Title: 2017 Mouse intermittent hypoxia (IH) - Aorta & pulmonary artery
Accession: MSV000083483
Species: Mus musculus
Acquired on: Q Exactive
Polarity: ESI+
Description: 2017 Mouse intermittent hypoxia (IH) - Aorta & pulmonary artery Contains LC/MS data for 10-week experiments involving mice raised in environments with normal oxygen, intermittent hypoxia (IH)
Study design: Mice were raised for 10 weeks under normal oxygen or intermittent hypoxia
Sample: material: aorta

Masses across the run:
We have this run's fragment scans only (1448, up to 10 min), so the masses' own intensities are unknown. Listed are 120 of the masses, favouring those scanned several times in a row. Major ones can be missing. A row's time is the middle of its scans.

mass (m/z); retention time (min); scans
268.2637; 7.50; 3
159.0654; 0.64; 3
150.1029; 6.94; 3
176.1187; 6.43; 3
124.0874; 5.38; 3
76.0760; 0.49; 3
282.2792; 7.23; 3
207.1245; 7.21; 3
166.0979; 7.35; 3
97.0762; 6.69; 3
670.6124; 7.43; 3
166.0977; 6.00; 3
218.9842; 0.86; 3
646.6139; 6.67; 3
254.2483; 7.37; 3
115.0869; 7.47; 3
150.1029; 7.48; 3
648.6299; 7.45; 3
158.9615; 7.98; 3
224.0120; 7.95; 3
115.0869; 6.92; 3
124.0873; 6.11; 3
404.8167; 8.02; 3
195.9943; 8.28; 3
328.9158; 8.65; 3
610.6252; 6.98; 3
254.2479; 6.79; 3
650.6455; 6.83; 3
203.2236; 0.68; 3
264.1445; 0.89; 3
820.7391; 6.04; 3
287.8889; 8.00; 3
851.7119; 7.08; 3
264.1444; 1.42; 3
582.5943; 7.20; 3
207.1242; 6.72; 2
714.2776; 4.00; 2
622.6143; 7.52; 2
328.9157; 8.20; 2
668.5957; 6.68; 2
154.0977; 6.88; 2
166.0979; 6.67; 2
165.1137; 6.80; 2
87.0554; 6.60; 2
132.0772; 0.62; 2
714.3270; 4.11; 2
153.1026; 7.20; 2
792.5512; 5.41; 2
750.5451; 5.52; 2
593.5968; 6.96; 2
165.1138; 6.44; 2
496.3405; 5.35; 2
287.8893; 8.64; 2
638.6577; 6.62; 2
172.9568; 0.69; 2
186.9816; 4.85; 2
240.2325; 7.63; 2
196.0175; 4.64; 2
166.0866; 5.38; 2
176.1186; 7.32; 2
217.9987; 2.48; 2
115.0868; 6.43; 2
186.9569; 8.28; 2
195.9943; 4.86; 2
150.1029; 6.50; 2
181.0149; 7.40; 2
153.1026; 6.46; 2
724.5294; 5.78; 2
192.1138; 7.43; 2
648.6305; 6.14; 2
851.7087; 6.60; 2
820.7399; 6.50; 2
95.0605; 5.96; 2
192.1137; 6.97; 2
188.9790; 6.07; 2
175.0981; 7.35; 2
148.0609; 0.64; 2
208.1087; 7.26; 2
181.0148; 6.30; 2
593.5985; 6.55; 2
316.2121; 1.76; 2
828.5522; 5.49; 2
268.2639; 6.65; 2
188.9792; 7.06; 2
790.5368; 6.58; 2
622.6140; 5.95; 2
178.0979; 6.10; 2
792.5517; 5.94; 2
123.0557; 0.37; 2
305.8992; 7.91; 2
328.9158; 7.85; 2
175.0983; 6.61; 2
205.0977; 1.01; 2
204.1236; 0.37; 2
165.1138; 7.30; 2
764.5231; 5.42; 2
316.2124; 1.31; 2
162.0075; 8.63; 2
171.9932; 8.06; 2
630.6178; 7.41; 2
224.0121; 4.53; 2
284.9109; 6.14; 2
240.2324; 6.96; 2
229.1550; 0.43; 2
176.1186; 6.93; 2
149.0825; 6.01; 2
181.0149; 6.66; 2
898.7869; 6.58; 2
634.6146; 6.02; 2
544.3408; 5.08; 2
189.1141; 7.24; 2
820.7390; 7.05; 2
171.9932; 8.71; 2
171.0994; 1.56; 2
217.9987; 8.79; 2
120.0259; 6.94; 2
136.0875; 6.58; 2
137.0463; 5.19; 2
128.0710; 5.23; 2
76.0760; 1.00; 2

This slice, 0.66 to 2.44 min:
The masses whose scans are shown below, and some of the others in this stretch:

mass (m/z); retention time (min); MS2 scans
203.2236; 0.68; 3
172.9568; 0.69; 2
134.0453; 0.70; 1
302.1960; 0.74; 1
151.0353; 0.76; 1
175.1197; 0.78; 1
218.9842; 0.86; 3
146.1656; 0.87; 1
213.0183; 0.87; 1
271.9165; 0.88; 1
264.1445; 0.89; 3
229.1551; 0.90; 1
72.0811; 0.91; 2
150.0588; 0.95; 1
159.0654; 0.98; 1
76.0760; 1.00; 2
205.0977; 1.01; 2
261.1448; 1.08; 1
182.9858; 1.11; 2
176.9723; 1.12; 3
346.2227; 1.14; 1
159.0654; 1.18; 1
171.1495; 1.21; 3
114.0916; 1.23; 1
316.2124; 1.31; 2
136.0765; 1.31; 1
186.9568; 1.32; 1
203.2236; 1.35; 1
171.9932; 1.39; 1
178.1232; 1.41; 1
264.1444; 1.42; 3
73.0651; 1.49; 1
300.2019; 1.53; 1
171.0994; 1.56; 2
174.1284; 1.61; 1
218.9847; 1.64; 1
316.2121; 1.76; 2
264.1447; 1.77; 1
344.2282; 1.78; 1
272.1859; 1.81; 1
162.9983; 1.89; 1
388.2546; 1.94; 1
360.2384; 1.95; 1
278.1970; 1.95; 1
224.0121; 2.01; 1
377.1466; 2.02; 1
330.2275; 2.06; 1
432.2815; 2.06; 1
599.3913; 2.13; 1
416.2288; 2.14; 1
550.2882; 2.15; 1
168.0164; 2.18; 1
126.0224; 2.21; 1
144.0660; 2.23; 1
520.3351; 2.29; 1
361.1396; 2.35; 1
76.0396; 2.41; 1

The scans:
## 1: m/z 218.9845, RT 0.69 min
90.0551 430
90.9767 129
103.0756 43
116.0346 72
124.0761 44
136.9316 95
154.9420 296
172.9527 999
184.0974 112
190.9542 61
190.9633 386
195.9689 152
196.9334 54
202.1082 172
Likely inorganic or metal-containing ion. A better scan would help confirm this. Confidence 0.78.

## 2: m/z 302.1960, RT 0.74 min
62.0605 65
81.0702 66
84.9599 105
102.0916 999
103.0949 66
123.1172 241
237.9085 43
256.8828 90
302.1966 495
[M+H]+ of C15H27NO5; best candidate, uncertain: CC1(C)CC(OC(=O)CCC(=O)O)CC(C)(C)N1CCO. A better scan would help confirm this. Confidence 0.54.
Possible structures for C15H27NO5 [M+H]+ (probability):
- CC1(C)CC(OC(=O)CCC(=O)O)CC(C)(C)N1CCO (0.54)
- CC1(C)CC(O)CC(C)(C)N1CCOC(=O)CCC(=O)O (0.04)
- CCON1C(C)(C)CC(OC(=O)CCC(=O)O)CC1(C)C (0.03)
- CC(O)N1C(C)(C)CC(OC(=O)CCC(=O)O)CC1(C)C (0.03)
- none of these (0.36)
Peak formulas, by exact mass:
- m/z 62.0605 C2H8NO+
- m/z 81.0702 C6H9+
- m/z 102.0916 C5H12NO+
- m/z 123.1172 C9H15+
- m/z 302.1966 C15H28NO5+ precursor

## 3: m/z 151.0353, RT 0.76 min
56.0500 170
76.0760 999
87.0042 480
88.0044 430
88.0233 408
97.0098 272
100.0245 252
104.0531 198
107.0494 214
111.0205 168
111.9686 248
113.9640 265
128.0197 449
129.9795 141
Unknown.

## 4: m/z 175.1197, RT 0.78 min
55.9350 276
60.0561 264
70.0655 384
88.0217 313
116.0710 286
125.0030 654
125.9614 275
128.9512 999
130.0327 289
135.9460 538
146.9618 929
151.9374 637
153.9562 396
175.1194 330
Tentative composition C6H15N4O2+. Much of the strong signal is not assigned to this ion.

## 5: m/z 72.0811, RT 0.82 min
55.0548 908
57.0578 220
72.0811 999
Composition C4H10N+; not identified further. May be an in-source fragment. Confidence 1.00.
Peak formulas, by exact mass:
- m/z 55.0548 C4H7+
- m/z 72.0811 C4H10N+ precursor

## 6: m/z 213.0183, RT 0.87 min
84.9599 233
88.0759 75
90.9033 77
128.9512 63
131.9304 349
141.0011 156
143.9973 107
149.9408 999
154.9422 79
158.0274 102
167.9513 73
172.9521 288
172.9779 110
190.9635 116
Likely inorganic or metal-containing ion. Confidence 0.80.

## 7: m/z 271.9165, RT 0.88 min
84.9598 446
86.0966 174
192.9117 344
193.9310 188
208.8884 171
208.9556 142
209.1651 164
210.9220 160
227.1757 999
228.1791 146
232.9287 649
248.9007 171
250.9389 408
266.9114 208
Likely inorganic or metal-containing ion. Confidence 0.80.

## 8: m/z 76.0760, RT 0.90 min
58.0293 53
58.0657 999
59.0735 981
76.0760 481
Likely Trimethylamine N-oxide, C[N+](C)(C)[O-] (C3H9NO, [M+H]+). Confidence 0.90.
Possible structures for C3H9NO [M+H]+ (probability):
- Trimethylamine N-oxide, C[N+](C)(C)[O-] (0.90)
- none of these (0.10)
Peak formulas, by exact mass:
- m/z 58.0657 C3H8N+
- m/z 76.0760 C3H10NO+ precursor

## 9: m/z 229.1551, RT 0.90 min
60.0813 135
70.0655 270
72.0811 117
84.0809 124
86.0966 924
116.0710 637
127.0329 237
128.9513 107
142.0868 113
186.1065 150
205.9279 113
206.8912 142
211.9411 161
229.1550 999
Likely formula C11H20N2O3 ([M+H]+, ion C11H21N2O3+). Confidence 0.80.
Possible structures for C11H20N2O3 [M+H]+ (probability):
- Leucylproline, CC(C)CC(N)C(=O)N1CCCC1C(=O)O (0.21)
- H-Ile-Pro-OH, CCC(C)C(N)C(=O)N1CCCC1C(=O)O (0.08)
- none of these (0.71)
Peak formulas, by exact mass:
- m/z 60.0813 C3H10N+
- m/z 70.0655 C4H8N+
- m/z 72.0811 C4H10N+
- m/z 84.0809 C5H10N+
- m/z 86.0966 C5H12N+
- m/z 116.0710 C5H10NO2+
- m/z 142.0868 C7H12NO2+
- m/z 229.1550 C11H21N2O3+ precursor

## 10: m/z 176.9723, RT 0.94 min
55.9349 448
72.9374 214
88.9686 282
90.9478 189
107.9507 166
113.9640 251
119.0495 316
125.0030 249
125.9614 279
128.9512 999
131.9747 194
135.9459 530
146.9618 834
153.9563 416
Likely inorganic or metal-containing ion. Confidence 0.80.

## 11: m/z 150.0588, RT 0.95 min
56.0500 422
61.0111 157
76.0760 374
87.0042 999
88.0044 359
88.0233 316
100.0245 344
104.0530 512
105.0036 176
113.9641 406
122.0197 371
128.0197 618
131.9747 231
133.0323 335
Composition C5H12NO2S+; not identified further. Much of the strong signal is not assigned to this ion.

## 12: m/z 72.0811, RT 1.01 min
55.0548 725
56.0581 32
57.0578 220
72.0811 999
Composition C4H10N+; not identified further. Confidence 1.00.
Peak formulas, by exact mass:
- m/z 55.0548 C4H7+
- m/z 72.0811 C4H10N+ precursor

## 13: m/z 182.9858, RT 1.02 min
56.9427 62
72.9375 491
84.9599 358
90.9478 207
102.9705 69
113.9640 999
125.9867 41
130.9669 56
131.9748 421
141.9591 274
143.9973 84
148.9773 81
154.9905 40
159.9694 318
Likely inorganic or metal-containing ion. Confidence 0.80.

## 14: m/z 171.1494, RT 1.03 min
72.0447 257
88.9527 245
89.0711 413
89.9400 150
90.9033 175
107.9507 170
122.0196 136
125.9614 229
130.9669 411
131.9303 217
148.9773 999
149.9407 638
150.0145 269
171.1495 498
Tentative composition C9H19N2O+. Much of the strong signal is not assigned to this ion.

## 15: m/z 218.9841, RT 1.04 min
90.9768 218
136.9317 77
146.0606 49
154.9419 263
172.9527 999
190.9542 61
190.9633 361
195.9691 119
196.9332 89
Likely inorganic or metal-containing ion. Confidence 0.80.

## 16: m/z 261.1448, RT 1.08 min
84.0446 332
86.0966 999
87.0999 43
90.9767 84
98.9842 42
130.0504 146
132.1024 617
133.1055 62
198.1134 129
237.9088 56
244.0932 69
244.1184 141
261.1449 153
[M+H]+, C11H20N2O5, OC(=O)C(N)CCC(=O)NC(CC(C)C)C(=O)O, gamma-Glutamylleucine [level 2] No standard was run, so an isomer is possible.
Peak formulas, by exact mass:
- m/z 84.0446 C4H6NO+
- m/z 86.0966 C5H12N+
- m/z 130.0504 C5H8NO3+
- m/z 132.1024 C6H14NO2+
- m/z 198.1134 C10H16NO3+
- m/z 244.1184 C11H18NO5+
- m/z 261.1449 C11H21N2O5+ precursor

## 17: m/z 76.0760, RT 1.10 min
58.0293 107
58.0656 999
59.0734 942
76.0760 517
Likely Trimethylamine N-oxide, C[N+](C)(C)[O-] (C3H9NO, [M+H]+). Confidence 0.90. Likely class: Organonitrogen compounds.
Possible structures for C3H9NO [M+H]+ (probability):
- Trimethylamine N-oxide, C[N+](C)(C)[O-] (0.90)
- none of these (0.10)
Peak formulas, by exact mass:
- m/z 58.0656 C3H8N+
- m/z 76.0760 C3H10NO+ precursor

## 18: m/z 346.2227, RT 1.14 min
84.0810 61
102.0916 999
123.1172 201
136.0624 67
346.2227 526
Likely formula C17H31NO6 ([M+H]+, ion C17H32NO6+). Confidence 0.98.
Possible structures for C17H31NO6 [M+H]+ (probability):
- CC1(C)CC(OC(=O)CCC(=O)OCCO)CC(C)(C)N1CCO (in silico) (0.16)
- CC1(C)CC(OCCOC(=O)CCC(=O)O)CC(C)(C)N1CCO (in silico) (0.05)
- none of these (0.79)
Peak formulas, by exact mass:
- m/z 84.0810 C5H10N+
- m/z 102.0916 C5H12NO+
- m/z 123.1172 C9H15+
- m/z 346.2227 C17H32NO6+ precursor

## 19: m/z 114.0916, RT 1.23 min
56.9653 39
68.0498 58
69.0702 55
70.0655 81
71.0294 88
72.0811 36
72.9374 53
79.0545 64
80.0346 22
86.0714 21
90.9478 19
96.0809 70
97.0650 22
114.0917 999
Likely formula C6H11NO ([M+H]+, ion C6H12NO+). Confidence 0.75.
Possible structures for C6H13NO2 [M+H-H2O]+ (probability):
- Aminocaproic acid, NCCCCCC(=O)O (0.08)
- Leucine, CC(C)CC(N)C(=O)O (0.03)
- none of these (0.89)
Peak formulas, by exact mass:
- m/z 68.0498 C4H6N+
- m/z 69.0702 C5H9+
- m/z 70.0655 C4H8N+
- m/z 72.0811 C4H10N+
- m/z 79.0545 C6H7+
- m/z 96.0809 C6H10N+
- m/z 97.0650 C6H9O+
- m/z 114.0917 C6H12NO+ precursor

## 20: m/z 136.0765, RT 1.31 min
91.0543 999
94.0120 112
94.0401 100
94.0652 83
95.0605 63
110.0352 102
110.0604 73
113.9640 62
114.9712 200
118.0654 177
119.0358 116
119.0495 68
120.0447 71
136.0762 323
Composition C8H10NO+; not identified further. Confidence 0.99.
Peak formulas, by exact mass:
- m/z 91.0543 C7H7+
- m/z 94.0652 C6H8N+
- m/z 110.0604 C6H8NO+
- m/z 118.0654 C8H8N+
- m/z 119.0495 C8H7O+
- m/z 120.0447 C7H6NO+
- m/z 136.0762 C8H10NO+ precursor

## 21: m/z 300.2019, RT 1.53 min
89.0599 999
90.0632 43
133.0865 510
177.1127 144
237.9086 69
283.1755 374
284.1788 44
Hexaethylene glycol, OCCOCCOCCOCCOCCOCCO; C12H26O7, [M+NH4]+. No standard was run. Confidence 0.93.
Possible structures for C12H26O7 [M+NH4]+ (probability):
- Hexaethylene glycol, OCCOCCOCCOCCOCCOCCO (0.93)
- none of these (0.07)
Peak formulas, by exact mass:
- m/z 89.0599 C4H9O2+ from *CCOCCO
- m/z 133.0865 C6H13O3+ from *CCOCCOCCO
- m/z 283.1755 C12H27O7+

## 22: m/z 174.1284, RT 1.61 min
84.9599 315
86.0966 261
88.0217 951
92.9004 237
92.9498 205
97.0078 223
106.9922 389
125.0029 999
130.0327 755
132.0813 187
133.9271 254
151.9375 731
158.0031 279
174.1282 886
Tentative composition C12H16N+. This spectrum alone may not be enough to confirm it. Much of the strong signal is not assigned to this ion.

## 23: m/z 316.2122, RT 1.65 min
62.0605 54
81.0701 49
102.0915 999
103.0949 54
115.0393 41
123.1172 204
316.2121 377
Likely formula C16H29NO5 ([M+H]+, ion C16H30NO5+). Confidence 0.92. Likely class: Fatty Acyls.
Possible structures for C16H29NO5 [M+H]+ (probability):
- COC(=O)CCC(=O)OCCN1C(C)(C)CC(O)CC1(C)C (0.11)
- CC1(C)CC(OC(=O)CCCC(=O)O)CC(C)(C)N1CCO (in silico) (0.03)
- COC(=O)CCC(=O)OC1CC(C)(C)N(CCO)C(C)(C)C1 (in silico) (0.03)
- none of these (0.83)
Peak formulas, by exact mass:
- m/z 62.0605 C2H8NO+
- m/z 81.0701 C6H9+
- m/z 102.0915 C5H12NO+
- m/z 115.0393 C5H7O3+
- m/z 123.1172 C9H15+
- m/z 316.2121 C16H30NO5+ precursor

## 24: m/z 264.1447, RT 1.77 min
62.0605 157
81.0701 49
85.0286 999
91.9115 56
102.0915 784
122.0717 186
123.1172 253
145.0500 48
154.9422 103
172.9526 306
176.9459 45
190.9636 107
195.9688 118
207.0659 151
Level 3: CAR 4:0;O2 | C11H21NO6 | [M+H]+.
Peak formulas, by exact mass:
- m/z 62.0605 C2H8NO+
- m/z 81.0701 C6H9+
- m/z 85.0286 C4H5O2+
- m/z 102.0915 C5H12NO+
- m/z 123.1172 C9H15+
- m/z 145.0500 C6H9O4+

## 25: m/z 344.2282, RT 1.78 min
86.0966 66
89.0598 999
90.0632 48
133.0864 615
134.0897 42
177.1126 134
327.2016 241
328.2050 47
heptaethylene glycol, OCCOCCOCCOCCOCCOCCOCCO; C14H30O8, [M+NH4]+. No standard was run. Confidence 0.96. Likely class: Organooxygen compounds.
Possible structures for C14H30O8 [M+NH4]+ (probability):
- heptaethylene glycol, OCCOCCOCCOCCOCCOCCOCCO (0.96)
- none of these (0.04)
Peak formulas, by exact mass:
- m/z 89.0598 C4H9O2+ from *CCOCCO
- m/z 133.0864 C6H13O3+ from *CCOCCOCCO
- m/z 177.1126 C8H17O4+ from *CCOCCOCCOCCO
- m/z 327.2016 C14H31O8+

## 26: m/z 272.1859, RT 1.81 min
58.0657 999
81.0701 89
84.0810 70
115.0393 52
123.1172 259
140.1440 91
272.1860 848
Likely formula C14H25NO4 ([M+H]+, ion C14H26NO4+). Confidence 0.97.
Possible structures for C14H25NO4 [M+H]+ (probability):
- COC(=O)CCC(=O)OC1CC(C)(C)NC(C)(C)C1 (0.25)
- CC1(C)CC(OC(=O)CCCC(=O)O)CC(C)(C)N1 (0.23)
- CC(CC(=O)OC1CC(C)(C)NC(C)(C)C1)C(=O)O (0.04)
- none of these (0.48)
Peak formulas, by exact mass:
- m/z 58.0657 C3H8N+
- m/z 81.0701 C6H9+
- m/z 84.0810 C5H10N+
- m/z 115.0393 C5H7O3+
- m/z 123.1172 C9H15+
- m/z 140.1440 C9H18N+
- m/z 272.1860 C14H26NO4+ precursor

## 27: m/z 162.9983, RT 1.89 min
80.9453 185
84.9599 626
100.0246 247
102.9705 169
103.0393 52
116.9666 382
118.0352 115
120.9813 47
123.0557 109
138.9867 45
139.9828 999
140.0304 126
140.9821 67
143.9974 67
Likely inorganic or metal-containing ion. Confidence 0.80.

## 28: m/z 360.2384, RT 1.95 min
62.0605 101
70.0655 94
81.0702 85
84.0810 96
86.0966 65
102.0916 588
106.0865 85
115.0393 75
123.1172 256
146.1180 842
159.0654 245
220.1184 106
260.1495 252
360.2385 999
Likely formula C18H33NO6 ([M+H]+, ion C18H34NO6+). Confidence 0.97.
Possible structures for C18H33NO6 [M+H]+ (probability):
- COC(=O)CCC(=O)OCCOCCN1C(C)(C)CC(O)CC1(C)C (in silico) (0.13)
- COC(=O)CCC(=O)OC1CC(C)(C)N(OCC(C)(C)O)C(C)(C)C1 (0.07)
- none of these (0.80)
Peak formulas, by exact mass:
- m/z 62.0605 C2H8NO+
- m/z 70.0655 C4H8N+
- m/z 81.0702 C6H9+
- m/z 84.0810 C5H10N+
- m/z 86.0966 C5H12N+
- m/z 102.0916 C5H12NO+
- m/z 106.0865 C4H12NO2+
- m/z 115.0393 C5H7O3+
- m/z 123.1172 C9H15+
- m/z 146.1180 C7H16NO2+
- m/z 159.0654 C7H11O4+
- m/z 220.1184 C9H18NO5+
- m/z 260.1495 C12H22NO5+
- m/z 360.2385 C18H34NO6+ precursor

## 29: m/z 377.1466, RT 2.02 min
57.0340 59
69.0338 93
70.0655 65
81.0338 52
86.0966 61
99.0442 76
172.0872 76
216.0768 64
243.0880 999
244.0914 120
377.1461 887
[M+H]+ of C17H20N4O6. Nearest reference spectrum Riboflavin, Cc1cc2nc3c(=O)[nH]c(=O)nc-3n(CC(O)C(O)C(O)CO)c2cc1C; the fit is partial, so an isomer is as likely.
Peak formulas, by exact mass:
- m/z 57.0340 C3H5O+
- m/z 69.0338 C4H5O+
- m/z 81.0338 C5H5O+
- m/z 99.0442 C5H7O2+
- m/z 172.0872 C10H10N3+
- m/z 216.0768 C11H10N3O2+
- m/z 243.0880 C12H11N4O2+
- m/z 377.1461 C17H21N4O6+ precursor

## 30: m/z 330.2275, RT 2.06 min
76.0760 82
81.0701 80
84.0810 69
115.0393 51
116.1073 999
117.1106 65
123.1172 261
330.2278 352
Likely formula C17H31NO5 ([M+H]+, ion C17H32NO5+). Confidence 0.97.
Possible structures for C17H31NO5 [M+H]+ (probability):
- COCCN1C(C)(C)CC(OC(=O)CCCC(=O)O)CC1(C)C (in silico) (0.09)
- COCCN1C(C)(C)CC(OC(=O)CCC(=O)OC)CC1(C)C (in silico) (0.06)
- none of these (0.85)
Peak formulas, by exact mass:
- m/z 76.0760 C3H10NO+
- m/z 81.0701 C6H9+
- m/z 84.0810 C5H10N+
- m/z 115.0393 C5H7O3+
- m/z 116.1073 C6H14NO+
- m/z 123.1172 C9H15+
- m/z 330.2278 C17H32NO5+ precursor

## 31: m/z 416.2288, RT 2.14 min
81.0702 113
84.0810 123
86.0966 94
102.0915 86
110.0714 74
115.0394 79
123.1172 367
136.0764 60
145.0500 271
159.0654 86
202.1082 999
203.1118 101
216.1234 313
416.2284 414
Likely formula C20H33NO8 ([M+H]+, ion C20H34NO8+). Confidence 0.92.
Peak formulas, by exact mass:
- m/z 81.0702 C6H9+
- m/z 84.0810 C5H10N+
- m/z 86.0966 C5H12N+
- m/z 102.0915 C5H12NO+
- m/z 115.0394 C5H7O3+
- m/z 123.1172 C9H15+
- m/z 136.0764 C8H10NO+
- m/z 145.0500 C6H9O4+
- m/z 159.0654 C7H11O4+
- m/z 202.1082 C9H16NO4+
- m/z 216.1234 C10H18NO4+
- m/z 416.2284 C20H34NO8+ precursor

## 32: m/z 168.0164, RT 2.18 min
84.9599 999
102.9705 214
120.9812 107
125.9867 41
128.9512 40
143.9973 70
Likely inorganic or metal-containing ion. Confidence 0.80.

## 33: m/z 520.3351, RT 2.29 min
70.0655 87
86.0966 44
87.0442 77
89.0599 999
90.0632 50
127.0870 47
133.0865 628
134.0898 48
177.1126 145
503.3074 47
Composition C22H50NO12+; not identified further. Confidence 0.98.
Peak formulas, by exact mass:
- m/z 87.0442 C4H7O2+
- m/z 89.0599 C4H9O2+
- m/z 133.0865 C6H13O3+
- m/z 177.1126 C8H17O4+
- m/z 503.3074 C22H47O12+

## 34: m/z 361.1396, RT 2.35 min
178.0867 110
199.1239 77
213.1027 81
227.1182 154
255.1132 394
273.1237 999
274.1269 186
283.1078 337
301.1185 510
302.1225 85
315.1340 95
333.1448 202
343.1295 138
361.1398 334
Likely formula C18H20N2O6 ([M+H]+, ion C18H21N2O6+). Confidence 0.97.
Possible structures for C18H20N2O6 [M+H]+ (probability):
- CC1=C(CCC(=O)O)C(=Cc2[nH]c(C=O)c(C)c2CCC(=O)O)NC1=O (in silico) (0.09)
- Cc1c(-c2[nH]c(C=O)c(CCC(=O)O)c2C)[nH]c(C=O)c1CCC(=O)O (in silico) (0.03)
- Cc1c(C=O)[nH]c(-c2[nH]c(C=O)c(C)c2CCC(=O)O)c1CCC(=O)O (in silico) (0.03)
- none of these (0.85)
Peak formulas, by exact mass:
- m/z 178.0867 C10H12NO2+
- m/z 199.1239 C13H15N2+
- m/z 213.1027 C13H13N2O+
- m/z 227.1182 C14H15N2O+
- m/z 255.1132 C15H15N2O2+
- m/z 273.1237 C15H17N2O3+
- m/z 283.1078 C16H15N2O3+
- m/z 301.1185 C16H17N2O4+
- m/z 315.1340 C17H19N2O4+
- m/z 333.1448 C17H21N2O5+
- m/z 343.1295 C18H19N2O5+
- m/z 361.1398 C18H21N2O6+ precursor

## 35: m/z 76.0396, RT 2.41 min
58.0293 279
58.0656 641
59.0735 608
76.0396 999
Composition C2H6NO2+; not identified further.

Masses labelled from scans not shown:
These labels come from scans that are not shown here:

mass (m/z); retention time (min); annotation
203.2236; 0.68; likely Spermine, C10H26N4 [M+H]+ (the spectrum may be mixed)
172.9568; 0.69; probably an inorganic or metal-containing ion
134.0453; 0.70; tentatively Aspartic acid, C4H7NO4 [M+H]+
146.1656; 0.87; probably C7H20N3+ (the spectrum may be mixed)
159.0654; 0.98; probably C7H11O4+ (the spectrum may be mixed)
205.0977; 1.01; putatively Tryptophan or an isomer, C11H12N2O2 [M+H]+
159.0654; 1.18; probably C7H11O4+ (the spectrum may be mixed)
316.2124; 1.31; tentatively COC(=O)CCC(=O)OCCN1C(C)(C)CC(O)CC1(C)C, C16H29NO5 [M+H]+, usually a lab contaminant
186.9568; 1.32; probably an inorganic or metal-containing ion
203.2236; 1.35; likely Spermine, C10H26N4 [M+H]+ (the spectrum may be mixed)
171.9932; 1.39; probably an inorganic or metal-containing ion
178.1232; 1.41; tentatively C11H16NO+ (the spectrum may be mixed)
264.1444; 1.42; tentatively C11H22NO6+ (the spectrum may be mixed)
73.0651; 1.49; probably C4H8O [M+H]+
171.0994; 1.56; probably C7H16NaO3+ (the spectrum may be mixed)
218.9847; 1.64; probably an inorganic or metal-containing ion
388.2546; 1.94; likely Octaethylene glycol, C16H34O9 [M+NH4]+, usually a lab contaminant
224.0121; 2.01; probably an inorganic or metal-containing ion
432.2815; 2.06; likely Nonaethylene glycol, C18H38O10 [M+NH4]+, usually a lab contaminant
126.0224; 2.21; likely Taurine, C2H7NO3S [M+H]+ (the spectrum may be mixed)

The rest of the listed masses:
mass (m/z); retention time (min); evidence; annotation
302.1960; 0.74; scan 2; tentatively CC1(C)CC(OC(=O)CCC(=O)O)CC(C)(C)N1CCO, C15H27NO5 [M+H]+, usually a lab contaminant
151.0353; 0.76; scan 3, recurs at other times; no label (perhaps background, or a peak's tail)
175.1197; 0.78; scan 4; tentatively C6H15N4O2+ (the spectrum may be mixed)
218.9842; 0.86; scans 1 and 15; probably an inorganic or metal-containing ion
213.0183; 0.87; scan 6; probably an inorganic or metal-containing ion
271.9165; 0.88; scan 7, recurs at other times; probably an inorganic or metal-containing ion (perhaps background, or a peak's tail)
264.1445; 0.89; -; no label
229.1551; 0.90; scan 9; probably C11H20N2O3 [M+H]+
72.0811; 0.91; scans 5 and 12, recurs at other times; C4H10N+ (perhaps background, or a peak's tail)
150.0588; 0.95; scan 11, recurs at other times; probably C5H12NO2S+ (the spectrum may be mixed) (perhaps background, or a peak's tail)
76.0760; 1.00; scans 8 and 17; likely Trimethylamine N-oxide, C3H9NO [M+H]+
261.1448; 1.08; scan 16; putatively gamma-Glutamylleucine or an isomer, C11H20N2O5 [M+H]+
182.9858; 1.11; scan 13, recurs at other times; probably an inorganic or metal-containing ion (perhaps background, or a peak's tail)
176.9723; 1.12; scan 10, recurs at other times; probably an inorganic or metal-containing ion (perhaps background, or a peak's tail)
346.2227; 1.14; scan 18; probably C17H31NO6 [M+H]+
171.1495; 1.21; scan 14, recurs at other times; tentatively C9H19N2O+ (the spectrum may be mixed) (perhaps background, or a peak's tail)
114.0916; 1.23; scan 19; probably C6H11NO [M+H]+
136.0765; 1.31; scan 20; C8H10NO+
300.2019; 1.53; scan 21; Hexaethylene glycol, C12H26O7 [M+NH4]+, usually a lab contaminant
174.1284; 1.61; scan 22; tentatively C12H16N+ (the spectrum may be mixed)
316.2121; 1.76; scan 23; probably C16H29NO5 [M+H]+
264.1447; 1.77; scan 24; CAR 4:0;O2, C11H21NO6 [M+H]+
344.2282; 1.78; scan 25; heptaethylene glycol, C14H30O8 [M+NH4]+, usually a lab contaminant
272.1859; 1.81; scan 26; probably C14H25NO4 [M+H]+
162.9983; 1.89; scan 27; probably an inorganic or metal-containing ion
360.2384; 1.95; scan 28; probably C18H33NO6 [M+H]+
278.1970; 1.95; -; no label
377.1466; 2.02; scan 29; tentatively Riboflavin or an isomer, C17H20N4O6 [M+H]+
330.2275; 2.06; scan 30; probably C17H31NO5 [M+H]+
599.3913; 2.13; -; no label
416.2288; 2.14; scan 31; probably C20H33NO8 [M+H]+
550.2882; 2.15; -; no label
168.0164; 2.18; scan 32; probably an inorganic or metal-containing ion
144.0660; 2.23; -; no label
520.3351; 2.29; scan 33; C22H50NO12+
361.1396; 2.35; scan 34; probably C18H20N2O6 [M+H]+
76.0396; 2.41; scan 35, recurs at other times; probably C2H6NO2+ (perhaps background, or a peak's tail)